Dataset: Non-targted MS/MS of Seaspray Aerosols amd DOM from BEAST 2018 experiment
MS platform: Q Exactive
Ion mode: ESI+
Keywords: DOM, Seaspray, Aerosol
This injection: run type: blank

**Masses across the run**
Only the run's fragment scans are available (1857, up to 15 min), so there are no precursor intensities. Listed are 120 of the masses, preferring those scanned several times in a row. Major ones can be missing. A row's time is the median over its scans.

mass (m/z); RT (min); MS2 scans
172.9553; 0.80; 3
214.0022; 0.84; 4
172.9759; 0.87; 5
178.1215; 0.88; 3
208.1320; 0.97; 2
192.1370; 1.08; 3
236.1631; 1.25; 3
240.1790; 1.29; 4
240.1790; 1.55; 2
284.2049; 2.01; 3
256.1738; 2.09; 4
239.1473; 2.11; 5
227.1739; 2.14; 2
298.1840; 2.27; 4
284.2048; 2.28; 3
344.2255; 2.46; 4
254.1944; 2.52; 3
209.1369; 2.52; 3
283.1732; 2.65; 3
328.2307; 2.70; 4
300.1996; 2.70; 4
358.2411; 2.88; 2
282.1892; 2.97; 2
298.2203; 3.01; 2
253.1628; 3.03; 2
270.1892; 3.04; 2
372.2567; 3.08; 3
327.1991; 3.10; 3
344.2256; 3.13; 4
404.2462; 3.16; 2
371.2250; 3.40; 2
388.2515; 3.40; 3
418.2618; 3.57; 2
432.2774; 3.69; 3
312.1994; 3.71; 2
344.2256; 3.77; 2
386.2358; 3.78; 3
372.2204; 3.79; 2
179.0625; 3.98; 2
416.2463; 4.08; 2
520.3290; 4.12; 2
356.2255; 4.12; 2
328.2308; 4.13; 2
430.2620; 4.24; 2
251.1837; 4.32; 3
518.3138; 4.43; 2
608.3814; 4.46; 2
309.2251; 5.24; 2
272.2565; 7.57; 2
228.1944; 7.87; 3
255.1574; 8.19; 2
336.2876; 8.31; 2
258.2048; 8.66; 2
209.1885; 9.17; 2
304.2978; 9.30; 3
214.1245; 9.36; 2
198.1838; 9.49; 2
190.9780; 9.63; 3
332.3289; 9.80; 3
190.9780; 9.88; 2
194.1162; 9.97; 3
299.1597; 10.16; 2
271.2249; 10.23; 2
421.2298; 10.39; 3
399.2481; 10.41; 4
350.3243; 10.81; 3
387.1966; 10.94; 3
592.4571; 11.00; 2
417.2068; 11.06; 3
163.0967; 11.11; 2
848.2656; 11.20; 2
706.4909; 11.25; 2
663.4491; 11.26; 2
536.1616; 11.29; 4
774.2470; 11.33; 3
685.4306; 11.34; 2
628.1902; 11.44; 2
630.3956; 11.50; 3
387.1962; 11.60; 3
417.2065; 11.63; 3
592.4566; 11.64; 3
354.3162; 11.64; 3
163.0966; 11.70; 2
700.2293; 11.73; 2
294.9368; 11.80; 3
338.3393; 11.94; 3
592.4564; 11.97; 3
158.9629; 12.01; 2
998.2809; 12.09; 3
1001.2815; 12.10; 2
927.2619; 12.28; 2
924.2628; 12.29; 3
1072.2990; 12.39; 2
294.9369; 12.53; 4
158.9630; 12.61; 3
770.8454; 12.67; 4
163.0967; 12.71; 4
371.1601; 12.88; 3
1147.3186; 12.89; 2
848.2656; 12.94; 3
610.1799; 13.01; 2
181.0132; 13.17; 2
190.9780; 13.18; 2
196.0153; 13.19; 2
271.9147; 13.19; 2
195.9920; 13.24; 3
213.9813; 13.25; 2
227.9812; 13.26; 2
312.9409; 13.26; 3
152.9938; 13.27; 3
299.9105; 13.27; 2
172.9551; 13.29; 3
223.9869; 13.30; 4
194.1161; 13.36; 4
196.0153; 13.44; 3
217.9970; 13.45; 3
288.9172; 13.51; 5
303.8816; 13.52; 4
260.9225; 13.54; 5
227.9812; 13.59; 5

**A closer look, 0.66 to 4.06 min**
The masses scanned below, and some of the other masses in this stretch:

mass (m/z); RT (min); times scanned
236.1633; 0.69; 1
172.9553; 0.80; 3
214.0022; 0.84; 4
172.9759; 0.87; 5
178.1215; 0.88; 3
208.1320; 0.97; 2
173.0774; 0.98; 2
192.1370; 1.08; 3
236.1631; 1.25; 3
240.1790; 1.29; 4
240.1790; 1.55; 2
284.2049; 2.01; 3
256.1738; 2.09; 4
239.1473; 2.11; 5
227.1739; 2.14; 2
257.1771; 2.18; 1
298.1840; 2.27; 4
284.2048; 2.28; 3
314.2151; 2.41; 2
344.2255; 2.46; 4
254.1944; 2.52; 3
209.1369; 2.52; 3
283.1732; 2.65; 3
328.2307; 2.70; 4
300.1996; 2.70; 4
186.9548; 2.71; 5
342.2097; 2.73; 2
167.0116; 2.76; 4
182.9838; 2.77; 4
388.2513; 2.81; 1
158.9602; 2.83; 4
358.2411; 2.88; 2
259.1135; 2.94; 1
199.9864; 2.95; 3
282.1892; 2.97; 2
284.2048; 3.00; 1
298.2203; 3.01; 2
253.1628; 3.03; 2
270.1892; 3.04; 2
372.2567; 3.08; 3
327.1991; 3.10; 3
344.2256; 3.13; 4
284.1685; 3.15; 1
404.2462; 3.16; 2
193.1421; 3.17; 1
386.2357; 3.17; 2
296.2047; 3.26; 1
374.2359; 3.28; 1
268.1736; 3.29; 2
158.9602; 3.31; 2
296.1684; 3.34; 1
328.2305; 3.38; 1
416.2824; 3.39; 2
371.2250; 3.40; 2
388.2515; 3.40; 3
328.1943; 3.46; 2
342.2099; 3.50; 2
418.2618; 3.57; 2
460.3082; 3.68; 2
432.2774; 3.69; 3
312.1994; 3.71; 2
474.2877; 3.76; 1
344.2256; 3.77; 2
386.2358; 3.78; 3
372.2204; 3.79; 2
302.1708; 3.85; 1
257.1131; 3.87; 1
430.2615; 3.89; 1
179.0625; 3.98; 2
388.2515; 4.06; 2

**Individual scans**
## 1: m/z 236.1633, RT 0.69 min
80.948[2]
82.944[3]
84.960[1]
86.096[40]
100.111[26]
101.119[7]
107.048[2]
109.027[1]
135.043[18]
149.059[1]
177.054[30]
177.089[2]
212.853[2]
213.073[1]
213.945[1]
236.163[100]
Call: Ion C14H22NO2+, likely [M]+ of C14H22NO2; structure open. (p = 0.82).
Assigned peaks: 236.163 C14H22NO2+ precursor; 135.043 C8H7O2+; 107.048 C7H7O+; 100.111 C6H14N+; 86.096 C5H12N+
Structure candidates for C14H22NO2 [M]+, most likely first: (4-carboxyphenyl)methyl-triethylazanium, CC[N+](CC)(CC)Cc1ccc(C(=O)O)cc1: 0.51; something else: 0.49

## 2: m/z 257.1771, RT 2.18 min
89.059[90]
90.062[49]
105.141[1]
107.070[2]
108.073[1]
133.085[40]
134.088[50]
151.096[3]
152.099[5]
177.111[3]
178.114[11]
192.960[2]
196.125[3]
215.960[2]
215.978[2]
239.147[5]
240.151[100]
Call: Composition C10H26NO6+; not identified further. The selected precursor is its M+1 isotope peak.

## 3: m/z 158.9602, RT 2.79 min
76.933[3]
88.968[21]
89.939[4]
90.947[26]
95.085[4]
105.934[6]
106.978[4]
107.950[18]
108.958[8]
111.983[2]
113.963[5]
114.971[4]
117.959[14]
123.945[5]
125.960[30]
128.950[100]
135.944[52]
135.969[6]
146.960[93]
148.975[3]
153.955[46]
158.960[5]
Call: Likely inorganic or metal-containing ion. (p = 0.80)

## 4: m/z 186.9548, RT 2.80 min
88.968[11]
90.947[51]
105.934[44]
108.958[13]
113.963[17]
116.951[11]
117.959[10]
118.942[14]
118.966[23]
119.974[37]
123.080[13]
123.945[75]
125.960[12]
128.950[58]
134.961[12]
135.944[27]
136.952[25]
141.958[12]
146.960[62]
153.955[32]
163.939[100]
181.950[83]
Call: Likely inorganic or metal-containing ion. (p = 0.80)

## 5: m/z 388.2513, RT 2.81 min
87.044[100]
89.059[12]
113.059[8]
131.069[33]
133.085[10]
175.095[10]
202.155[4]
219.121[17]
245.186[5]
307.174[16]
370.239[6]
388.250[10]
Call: Tentatively Octaethylene glycol, OCCOCCOCCOCCOCCOCCOCCOCCO or a related isomer (C16H34O9, [M+NH4]+). (p = 0.65). Class: Organooxygen compounds.
Assigned peaks: 388.250 C16H38NO9+ precursor; 307.174 C14H27O7+; 175.095 C8H15O4+; 133.085 C6H13O3+; 131.069 C6H11O3+; 113.059 C6H9O2+; 89.059 C4H9O2+; 87.044 C4H7O2+
Structure candidates for C16H34O9 [M+NH4]+, most likely first: Octaethylene glycol, OCCOCCOCCOCCOCCOCCOCCOCCO: 0.33; something else: 0.67

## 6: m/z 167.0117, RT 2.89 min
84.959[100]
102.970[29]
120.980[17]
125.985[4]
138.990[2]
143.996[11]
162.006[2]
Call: Likely inorganic or metal-containing ion. (p = 0.80)

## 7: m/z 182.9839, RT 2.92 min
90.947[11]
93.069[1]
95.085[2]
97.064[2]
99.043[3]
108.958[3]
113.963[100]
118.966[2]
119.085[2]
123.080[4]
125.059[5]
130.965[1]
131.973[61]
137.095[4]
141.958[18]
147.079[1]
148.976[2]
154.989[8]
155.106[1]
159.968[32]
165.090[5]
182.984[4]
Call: Likely iron adduct ion: FeC5H7N2O2+. This scan alone may not settle the call. (p = 0.92)

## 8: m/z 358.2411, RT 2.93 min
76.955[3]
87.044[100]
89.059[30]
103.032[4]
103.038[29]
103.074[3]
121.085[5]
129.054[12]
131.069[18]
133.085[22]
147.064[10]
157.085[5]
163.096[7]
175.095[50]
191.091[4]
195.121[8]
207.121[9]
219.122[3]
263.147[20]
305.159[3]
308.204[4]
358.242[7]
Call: Tentative composition C15H36NO8+. The call may need more than this one scan. (p = 0.66).
Assigned peaks: 358.242 C15H36NO8+ precursor; 263.147 C12H23O6+; 195.121 C8H19O5+; 175.095 C8H15O4+; 163.096 C7H15O4+; 157.085 C8H13O3+; 147.064 C6H11O4+; 133.085 C6H13O3+; 131.069 C6H11O3+; 129.054 C6H9O3+; 121.085 C5H13O3+; 103.038 C4H7O3+; 89.059 C4H9O2+; 87.044 C4H7O2+

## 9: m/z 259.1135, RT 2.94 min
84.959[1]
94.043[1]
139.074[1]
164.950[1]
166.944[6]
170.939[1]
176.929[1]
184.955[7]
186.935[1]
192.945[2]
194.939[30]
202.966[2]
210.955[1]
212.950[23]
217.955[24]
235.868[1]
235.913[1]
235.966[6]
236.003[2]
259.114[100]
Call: Likely inorganic or metal-containing ion. (p = 0.80)

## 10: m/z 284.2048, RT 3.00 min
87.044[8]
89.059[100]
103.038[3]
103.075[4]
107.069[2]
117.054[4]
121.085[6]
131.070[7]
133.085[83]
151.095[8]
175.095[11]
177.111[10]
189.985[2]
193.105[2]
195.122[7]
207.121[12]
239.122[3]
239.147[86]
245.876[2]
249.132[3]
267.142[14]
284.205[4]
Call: Tentatively 3,6,9,12,15-Pentaoxaheptadecan-1-ol, CCOCCOCCOCCOCCOCCO (C12H26O6, [M+NH4]+). (p = 0.53). Class: Organooxygen compounds.
Assigned peaks: 284.205 C12H30NO6+ precursor; 239.147 C10H23O6+; 207.121 C9H19O5+; 195.122 C8H19O5+; 151.095 C6H15O4+; 133.085 C6H13O3+; 131.070 C6H11O3+; 121.085 C5H13O3+; 89.059 C4H9O2+; 87.044 C4H7O2+
Structure candidates for C12H26O6 [M+NH4]+, most likely first: 3,6,9,12,15-Pentaoxaheptadecan-1-ol, CCOCCOCCOCCOCCOCCO: 0.53; something else: 0.47

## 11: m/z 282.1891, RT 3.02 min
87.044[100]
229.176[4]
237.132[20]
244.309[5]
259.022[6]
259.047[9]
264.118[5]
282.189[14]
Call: Tentative composition C12H28NO6+. (p = 0.78).
Assigned peaks: 282.189 C12H28NO6+ precursor; 237.132 C10H21O6+; 87.044 C4H7O2+

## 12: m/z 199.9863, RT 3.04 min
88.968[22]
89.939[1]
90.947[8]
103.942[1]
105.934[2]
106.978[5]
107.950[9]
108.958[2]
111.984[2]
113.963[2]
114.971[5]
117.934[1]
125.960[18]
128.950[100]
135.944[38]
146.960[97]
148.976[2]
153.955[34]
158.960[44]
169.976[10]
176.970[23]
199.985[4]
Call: Likely inorganic or metal-containing ion. (p = 0.80)

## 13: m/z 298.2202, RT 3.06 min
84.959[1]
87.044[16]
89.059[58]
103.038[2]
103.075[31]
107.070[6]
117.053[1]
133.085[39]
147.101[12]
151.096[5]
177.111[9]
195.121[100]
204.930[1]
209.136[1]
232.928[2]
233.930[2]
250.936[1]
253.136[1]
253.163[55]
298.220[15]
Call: Tentative composition C13H32NO6+. (p = 0.61).
Assigned peaks: 298.220 C13H32NO6+ precursor; 253.163 C11H25O6+; 195.121 C8H19O5+; 151.096 C6H15O4+; 147.101 C7H15O3+; 133.085 C6H13O3+; 107.070 C4H11O3+; 103.075 C5H11O2+; 89.059 C4H9O2+; 87.044 C4H7O2+

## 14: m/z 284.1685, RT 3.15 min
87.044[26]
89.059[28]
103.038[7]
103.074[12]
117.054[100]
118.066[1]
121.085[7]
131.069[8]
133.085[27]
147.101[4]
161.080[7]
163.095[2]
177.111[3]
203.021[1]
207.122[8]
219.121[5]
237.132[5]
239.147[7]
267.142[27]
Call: Tentatively COC(=O)COCCOCCOCCOCCO (C11H22O7, [M+NH4]+). (p = 0.68). Class: Carboxylic acids and derivatives.
Assigned peaks: 267.142 C11H23O7+; 239.147 C10H23O6+; 237.132 C10H21O6+; 219.121 C10H19O5+; 207.122 C9H19O5+; 147.101 C7H15O3+; 133.085 C6H13O3+; 131.069 C6H11O3+; 121.085 C5H13O3+; 117.054 C5H9O3+; 103.074 C5H11O2+; 103.038 C4H7O3+; 89.059 C4H9O2+; 87.044 C4H7O2+
Structure candidates for C11H22O7 [M+NH4]+, most likely first: COC(=O)COCCOCCOCCOCCO: 0.68; something else: 0.32

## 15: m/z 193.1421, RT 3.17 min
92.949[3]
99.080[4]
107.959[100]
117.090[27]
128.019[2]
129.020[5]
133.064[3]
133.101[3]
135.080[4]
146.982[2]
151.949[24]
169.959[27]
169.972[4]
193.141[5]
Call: Composition C9H21O4+; not identified further. This scan alone may not settle the call. Some main peaks are unassigned, so the spectrum may be mixed.

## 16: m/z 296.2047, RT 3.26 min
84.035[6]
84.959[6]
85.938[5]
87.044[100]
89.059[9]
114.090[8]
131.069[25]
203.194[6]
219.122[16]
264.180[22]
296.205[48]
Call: Tentative composition C13H30NO6+. (p = 0.65).
Assigned peaks: 296.205 C13H30NO6+ precursor; 264.180 C12H26NO5+; 219.122 C10H19O5+; 131.069 C6H11O3+; 89.059 C4H9O2+; 87.044 C4H7O2+

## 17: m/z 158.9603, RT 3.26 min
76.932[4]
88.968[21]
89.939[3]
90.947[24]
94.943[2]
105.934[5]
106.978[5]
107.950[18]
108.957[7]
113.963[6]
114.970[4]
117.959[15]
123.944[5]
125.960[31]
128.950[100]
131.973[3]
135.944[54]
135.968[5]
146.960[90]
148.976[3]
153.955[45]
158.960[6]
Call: Likely inorganic or metal-containing ion. (p = 0.80)

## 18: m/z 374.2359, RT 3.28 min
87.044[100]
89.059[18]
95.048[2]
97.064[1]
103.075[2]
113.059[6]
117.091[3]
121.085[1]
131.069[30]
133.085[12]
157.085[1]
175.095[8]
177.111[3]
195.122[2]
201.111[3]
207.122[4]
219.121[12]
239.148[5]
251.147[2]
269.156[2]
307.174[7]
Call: Tentative composition C15H36NO9+. (p = 0.66).
Assigned peaks: 307.174 C14H27O7+; 239.148 C10H23O6+; 175.095 C8H15O4+; 133.085 C6H13O3+; 131.069 C6H11O3+; 113.059 C6H9O2+; 89.059 C4H9O2+; 87.044 C4H7O2+
Structure candidates for C15H32O9 [M+NH4]+, most likely first: COC(O)COCCOCCOCCOCCOCCOCCO: 0.41; something else: 0.59

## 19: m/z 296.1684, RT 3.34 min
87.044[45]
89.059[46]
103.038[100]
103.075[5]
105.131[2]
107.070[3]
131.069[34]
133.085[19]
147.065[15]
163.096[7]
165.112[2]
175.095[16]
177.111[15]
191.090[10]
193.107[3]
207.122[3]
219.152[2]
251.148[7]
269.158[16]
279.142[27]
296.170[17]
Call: Tentatively 1,4,7,10,13,16-hexaoxacyclooctadecan-2-one, O=C1COCCOCCOCCOCCOCCO1 (C12H22O7, [M+NH4]+). (p = 0.66).
Assigned peaks: 296.170 C12H26NO7+ precursor; 279.142 C12H23O7+; 269.158 C11H25O7+; 251.148 C11H23O6+; 191.090 C8H15O5+; 177.111 C8H17O4+; 175.095 C8H15O4+; 163.096 C7H15O4+; 147.065 C6H11O4+; 133.085 C6H13O3+; 131.069 C6H11O3+; 103.075 C5H11O2+; 103.038 C4H7O3+; 89.059 C4H9O2+; 87.044 C4H7O2+
Structure candidates for C12H22O7 [M+NH4]+, most likely first: 1,4,7,10,13,16-hexaoxacyclooctadecan-2-one, O=C1COCCOCCOCCOCCOCCO1: 0.66; something else: 0.34

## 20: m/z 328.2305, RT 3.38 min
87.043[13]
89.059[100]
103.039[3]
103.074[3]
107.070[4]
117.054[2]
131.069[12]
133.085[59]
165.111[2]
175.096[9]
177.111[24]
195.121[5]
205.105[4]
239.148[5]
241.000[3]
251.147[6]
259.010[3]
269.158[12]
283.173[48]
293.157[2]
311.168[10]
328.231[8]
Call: Tentatively CCOCCOCCOCCOCCOCCOCCO (C14H30O7, [M+NH4]+). (p = 0.60). Class: Organooxygen compounds.
Assigned peaks: 328.231 C14H34NO7+ precursor; 283.173 C12H27O7+; 269.158 C11H25O7+; 251.147 C11H23O6+; 239.148 C10H23O6+; 195.121 C8H19O5+; 177.111 C8H17O4+; 175.096 C8H15O4+; 133.085 C6H13O3+; 131.069 C6H11O3+; 89.059 C4H9O2+; 87.043 C4H7O2+
Structure candidates for C14H30O7 [M+NH4]+, most likely first: CCOCCOCCOCCOCCOCCOCCO: 0.60; something else: 0.40

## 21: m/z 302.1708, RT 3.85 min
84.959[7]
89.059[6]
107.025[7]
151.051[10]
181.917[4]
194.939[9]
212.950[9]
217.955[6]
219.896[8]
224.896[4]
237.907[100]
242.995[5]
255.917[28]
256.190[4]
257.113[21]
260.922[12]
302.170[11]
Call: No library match. No confident formula. Precursor loses C2H7N to 257.113.

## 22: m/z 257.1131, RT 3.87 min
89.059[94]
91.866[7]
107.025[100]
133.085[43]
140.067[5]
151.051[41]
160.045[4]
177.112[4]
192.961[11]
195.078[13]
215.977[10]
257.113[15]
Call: Tentatively 2-[2-[2-[2-(2-chloroethoxy)ethoxy]ethoxy]ethoxy]ethanol, OCCOCCOCCOCCOCCCl (C10H21ClO5, [M+H]+). (p = 0.64). Class: Organooxygen compounds.
Assigned peaks: 257.113 C10H22ClO5+ precursor; 151.051 C6H12ClO2+; 133.085 C6H13O3+; 107.025 C4H8ClO+; 89.059 C4H9O2+
Structure candidates for C10H21ClO5 [M+H]+, most likely first: 2-[2-[2-[2-(2-chloroethoxy)ethoxy]ethoxy]ethoxy]ethanol, OCCOCCOCCOCCOCCCl: 0.64; something else: 0.36

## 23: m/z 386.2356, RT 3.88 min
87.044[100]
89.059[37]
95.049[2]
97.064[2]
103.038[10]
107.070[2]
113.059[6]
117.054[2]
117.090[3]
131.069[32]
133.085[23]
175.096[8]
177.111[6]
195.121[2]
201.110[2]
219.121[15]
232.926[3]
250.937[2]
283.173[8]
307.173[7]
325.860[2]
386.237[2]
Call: Ion C16H36NO9+, likely [M+NH4]+ of C16H32O9; structure open. (p = 0.90).
Assigned peaks: 386.237 C16H36NO9+ precursor; 307.173 C14H27O7+; 283.173 C12H27O7+; 177.111 C8H17O4+; 175.096 C8H15O4+; 133.085 C6H13O3+; 131.069 C6H11O3+; 113.059 C6H9O2+; 103.038 C4H7O3+; 89.059 C4H9O2+; 87.044 C4H7O2+
Structure candidates for C16H32O9 [M+NH4]+, most likely first: COC(=O)CCOCCOCCOCCOCCOCCOCCO: 0.13; something else: 0.87

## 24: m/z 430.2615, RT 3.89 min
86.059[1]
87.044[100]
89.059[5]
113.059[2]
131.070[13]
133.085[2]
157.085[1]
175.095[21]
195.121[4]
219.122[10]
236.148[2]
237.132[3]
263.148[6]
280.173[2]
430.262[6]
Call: Tentative composition C18H40NO10+. (p = 0.71).
Assigned peaks: 430.262 C18H40NO10+ precursor; 219.122 C10H19O5+; 175.095 C8H15O4+; 131.070 C6H11O3+; 89.059 C4H9O2+; 87.044 C4H7O2+

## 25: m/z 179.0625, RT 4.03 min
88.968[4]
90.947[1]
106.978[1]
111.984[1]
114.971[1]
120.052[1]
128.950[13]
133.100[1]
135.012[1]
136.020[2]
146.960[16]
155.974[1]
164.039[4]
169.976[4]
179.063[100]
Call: Tentative composition C9H11N2S+. The call may need more than this one scan.

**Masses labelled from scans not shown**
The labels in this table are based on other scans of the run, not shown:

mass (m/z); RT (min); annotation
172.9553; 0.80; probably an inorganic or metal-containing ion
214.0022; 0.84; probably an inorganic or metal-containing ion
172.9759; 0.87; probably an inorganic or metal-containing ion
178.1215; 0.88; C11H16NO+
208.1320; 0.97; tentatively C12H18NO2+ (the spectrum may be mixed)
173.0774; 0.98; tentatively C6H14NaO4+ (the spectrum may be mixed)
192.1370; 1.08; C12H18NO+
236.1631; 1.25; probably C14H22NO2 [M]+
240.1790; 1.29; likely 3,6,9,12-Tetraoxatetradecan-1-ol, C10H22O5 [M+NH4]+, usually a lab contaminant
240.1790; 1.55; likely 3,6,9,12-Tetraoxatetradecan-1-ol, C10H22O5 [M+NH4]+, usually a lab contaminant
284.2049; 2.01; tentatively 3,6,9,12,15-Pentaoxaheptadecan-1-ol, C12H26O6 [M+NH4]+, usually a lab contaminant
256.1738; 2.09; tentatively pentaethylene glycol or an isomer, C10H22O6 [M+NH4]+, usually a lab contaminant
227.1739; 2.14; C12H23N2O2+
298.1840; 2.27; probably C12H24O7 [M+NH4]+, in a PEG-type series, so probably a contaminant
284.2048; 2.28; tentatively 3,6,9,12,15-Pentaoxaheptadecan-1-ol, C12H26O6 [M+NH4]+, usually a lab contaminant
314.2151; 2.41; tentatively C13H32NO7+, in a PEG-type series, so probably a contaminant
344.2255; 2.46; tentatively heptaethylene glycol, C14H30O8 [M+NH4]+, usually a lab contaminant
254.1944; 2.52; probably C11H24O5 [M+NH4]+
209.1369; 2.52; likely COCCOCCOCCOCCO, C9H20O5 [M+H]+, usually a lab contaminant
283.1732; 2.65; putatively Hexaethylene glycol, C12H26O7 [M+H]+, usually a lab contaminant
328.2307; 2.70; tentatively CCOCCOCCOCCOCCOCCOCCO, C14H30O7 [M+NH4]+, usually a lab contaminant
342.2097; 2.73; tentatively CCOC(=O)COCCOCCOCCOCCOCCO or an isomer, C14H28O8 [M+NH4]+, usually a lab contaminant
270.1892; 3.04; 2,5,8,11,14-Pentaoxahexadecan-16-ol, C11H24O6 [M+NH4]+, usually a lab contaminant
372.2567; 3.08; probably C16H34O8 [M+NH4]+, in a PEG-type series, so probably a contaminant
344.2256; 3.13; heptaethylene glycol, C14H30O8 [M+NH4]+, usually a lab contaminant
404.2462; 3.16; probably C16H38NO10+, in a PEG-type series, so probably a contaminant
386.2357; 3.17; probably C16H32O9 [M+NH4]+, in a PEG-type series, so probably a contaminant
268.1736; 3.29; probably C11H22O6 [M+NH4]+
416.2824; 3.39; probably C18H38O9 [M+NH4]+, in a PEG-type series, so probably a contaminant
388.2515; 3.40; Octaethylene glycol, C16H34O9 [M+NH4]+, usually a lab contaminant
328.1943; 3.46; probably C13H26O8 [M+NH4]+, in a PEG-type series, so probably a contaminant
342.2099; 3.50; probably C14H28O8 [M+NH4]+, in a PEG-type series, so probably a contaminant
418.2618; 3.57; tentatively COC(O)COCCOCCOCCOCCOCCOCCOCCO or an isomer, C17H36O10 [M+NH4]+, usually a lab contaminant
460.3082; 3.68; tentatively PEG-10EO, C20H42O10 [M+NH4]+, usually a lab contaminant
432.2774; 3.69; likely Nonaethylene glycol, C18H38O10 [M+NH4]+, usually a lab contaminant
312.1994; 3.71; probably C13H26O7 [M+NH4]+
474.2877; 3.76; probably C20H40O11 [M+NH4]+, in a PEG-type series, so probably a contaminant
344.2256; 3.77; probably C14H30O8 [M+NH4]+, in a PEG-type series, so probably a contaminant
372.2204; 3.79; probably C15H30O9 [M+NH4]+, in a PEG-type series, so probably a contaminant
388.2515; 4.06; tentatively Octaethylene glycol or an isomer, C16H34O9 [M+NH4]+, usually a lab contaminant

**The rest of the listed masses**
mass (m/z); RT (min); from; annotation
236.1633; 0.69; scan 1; probably C14H22NO2 [M]+
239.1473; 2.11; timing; probably [M+H]+ of the molecule that gives 256.1738 (tentatively pentaethylene glycol or an isomer), usually a lab contaminant
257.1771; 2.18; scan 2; perhaps an isotope peak of C10H26NO6+
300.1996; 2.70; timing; probably [M+NH4]+ of the molecule that gives 283.1732 (putatively Hexaethylene glycol), usually a lab contaminant
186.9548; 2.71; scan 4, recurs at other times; probably an inorganic or metal-containing ion (perhaps background, or a peak's tail)
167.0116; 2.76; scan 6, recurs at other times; probably an inorganic or metal-containing ion (perhaps background, or a peak's tail)
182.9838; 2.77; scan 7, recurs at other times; probably an iron adduct ion (perhaps background, or a peak's tail)
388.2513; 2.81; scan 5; tentatively Octaethylene glycol or an isomer, C16H34O9 [M+NH4]+, usually a lab contaminant
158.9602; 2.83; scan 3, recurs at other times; probably an inorganic or metal-containing ion (perhaps background, or a peak's tail)
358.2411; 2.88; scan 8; tentatively C15H36NO8+, in a PEG-type series, so probably a contaminant
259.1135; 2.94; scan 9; probably an inorganic or metal-containing ion
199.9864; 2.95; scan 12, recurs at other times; probably an inorganic or metal-containing ion (perhaps background, or a peak's tail)
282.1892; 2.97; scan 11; tentatively C12H28NO6+
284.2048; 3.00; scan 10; tentatively 3,6,9,12,15-Pentaoxaheptadecan-1-ol, C12H26O6 [M+NH4]+, usually a lab contaminant
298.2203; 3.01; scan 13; tentatively C13H32NO6+
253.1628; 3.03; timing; probably [M+H]+ of the molecule that gives 270.1892 (2,5,8,11,14-Pentaoxahexadecan-16-ol), usually a lab contaminant
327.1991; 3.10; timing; probably [M+H]+ of the molecule that gives 344.2256 (heptaethylene glycol), usually a lab contaminant
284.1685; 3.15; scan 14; tentatively COC(=O)COCCOCCOCCOCCO, C11H22O7 [M+NH4]+, usually a lab contaminant
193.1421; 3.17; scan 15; probably C9H21O4+ (the spectrum may be mixed)
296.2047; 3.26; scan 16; tentatively C13H30NO6+
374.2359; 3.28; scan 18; tentatively C15H36NO9+, in a PEG-type series, so probably a contaminant
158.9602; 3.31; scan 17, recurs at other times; probably an inorganic or metal-containing ion (perhaps background, or a peak's tail)
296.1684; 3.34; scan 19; tentatively 1,4,7,10,13,16-hexaoxacyclooctadecan-2-one, C12H22O7 [M+NH4]+, usually a lab contaminant
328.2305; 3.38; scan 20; tentatively CCOCCOCCOCCOCCOCCOCCO, C14H30O7 [M+NH4]+, usually a lab contaminant
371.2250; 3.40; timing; probably [M+H]+ of the molecule that gives 388.2515 (Octaethylene glycol), usually a lab contaminant
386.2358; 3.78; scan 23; probably C16H32O9 [M+NH4]+, in a PEG-type series, so probably a contaminant
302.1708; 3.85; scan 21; no label
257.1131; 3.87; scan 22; tentatively 2-[2-[2-[2-(2-chloroethoxy)ethoxy]ethoxy]ethoxy]ethanol, C10H21ClO5 [M+H]+, usually a lab contaminant
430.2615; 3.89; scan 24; tentatively C18H40NO10+, in a PEG-type series, so probably a contaminant
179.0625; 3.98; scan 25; tentatively C9H11N2S+

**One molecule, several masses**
- At 2.09 min, 2 masses probably come from one molecule, tentatively pentaethylene glycol or an isomer (C10H22O6), usually a lab contaminant: 256.1738 [M+NH4]+ and 239.1473 [M+H]+.
- At 2.65 min, 2 masses probably come from one molecule, putatively Hexaethylene glycol (C12H26O7), usually a lab contaminant: 283.1732 [M+H]+ and 300.1996 [M+NH4]+.
- At 3.04 min, 2 masses probably come from one molecule, 2,5,8,11,14-Pentaoxahexadecan-16-ol (C11H24O6), usually a lab contaminant: 270.1892 [M+NH4]+ and 253.1628 [M+H]+.
- At 3.13 min, 2 masses probably come from one molecule, heptaethylene glycol (C14H30O8), usually a lab contaminant: 344.2256 [M+NH4]+ and 327.1991 [M+H]+.
- At 3.40 min, 2 masses probably come from one molecule, Octaethylene glycol (C16H34O9), usually a lab contaminant: 388.2515 [M+NH4]+ and 371.2250 [M+H]+.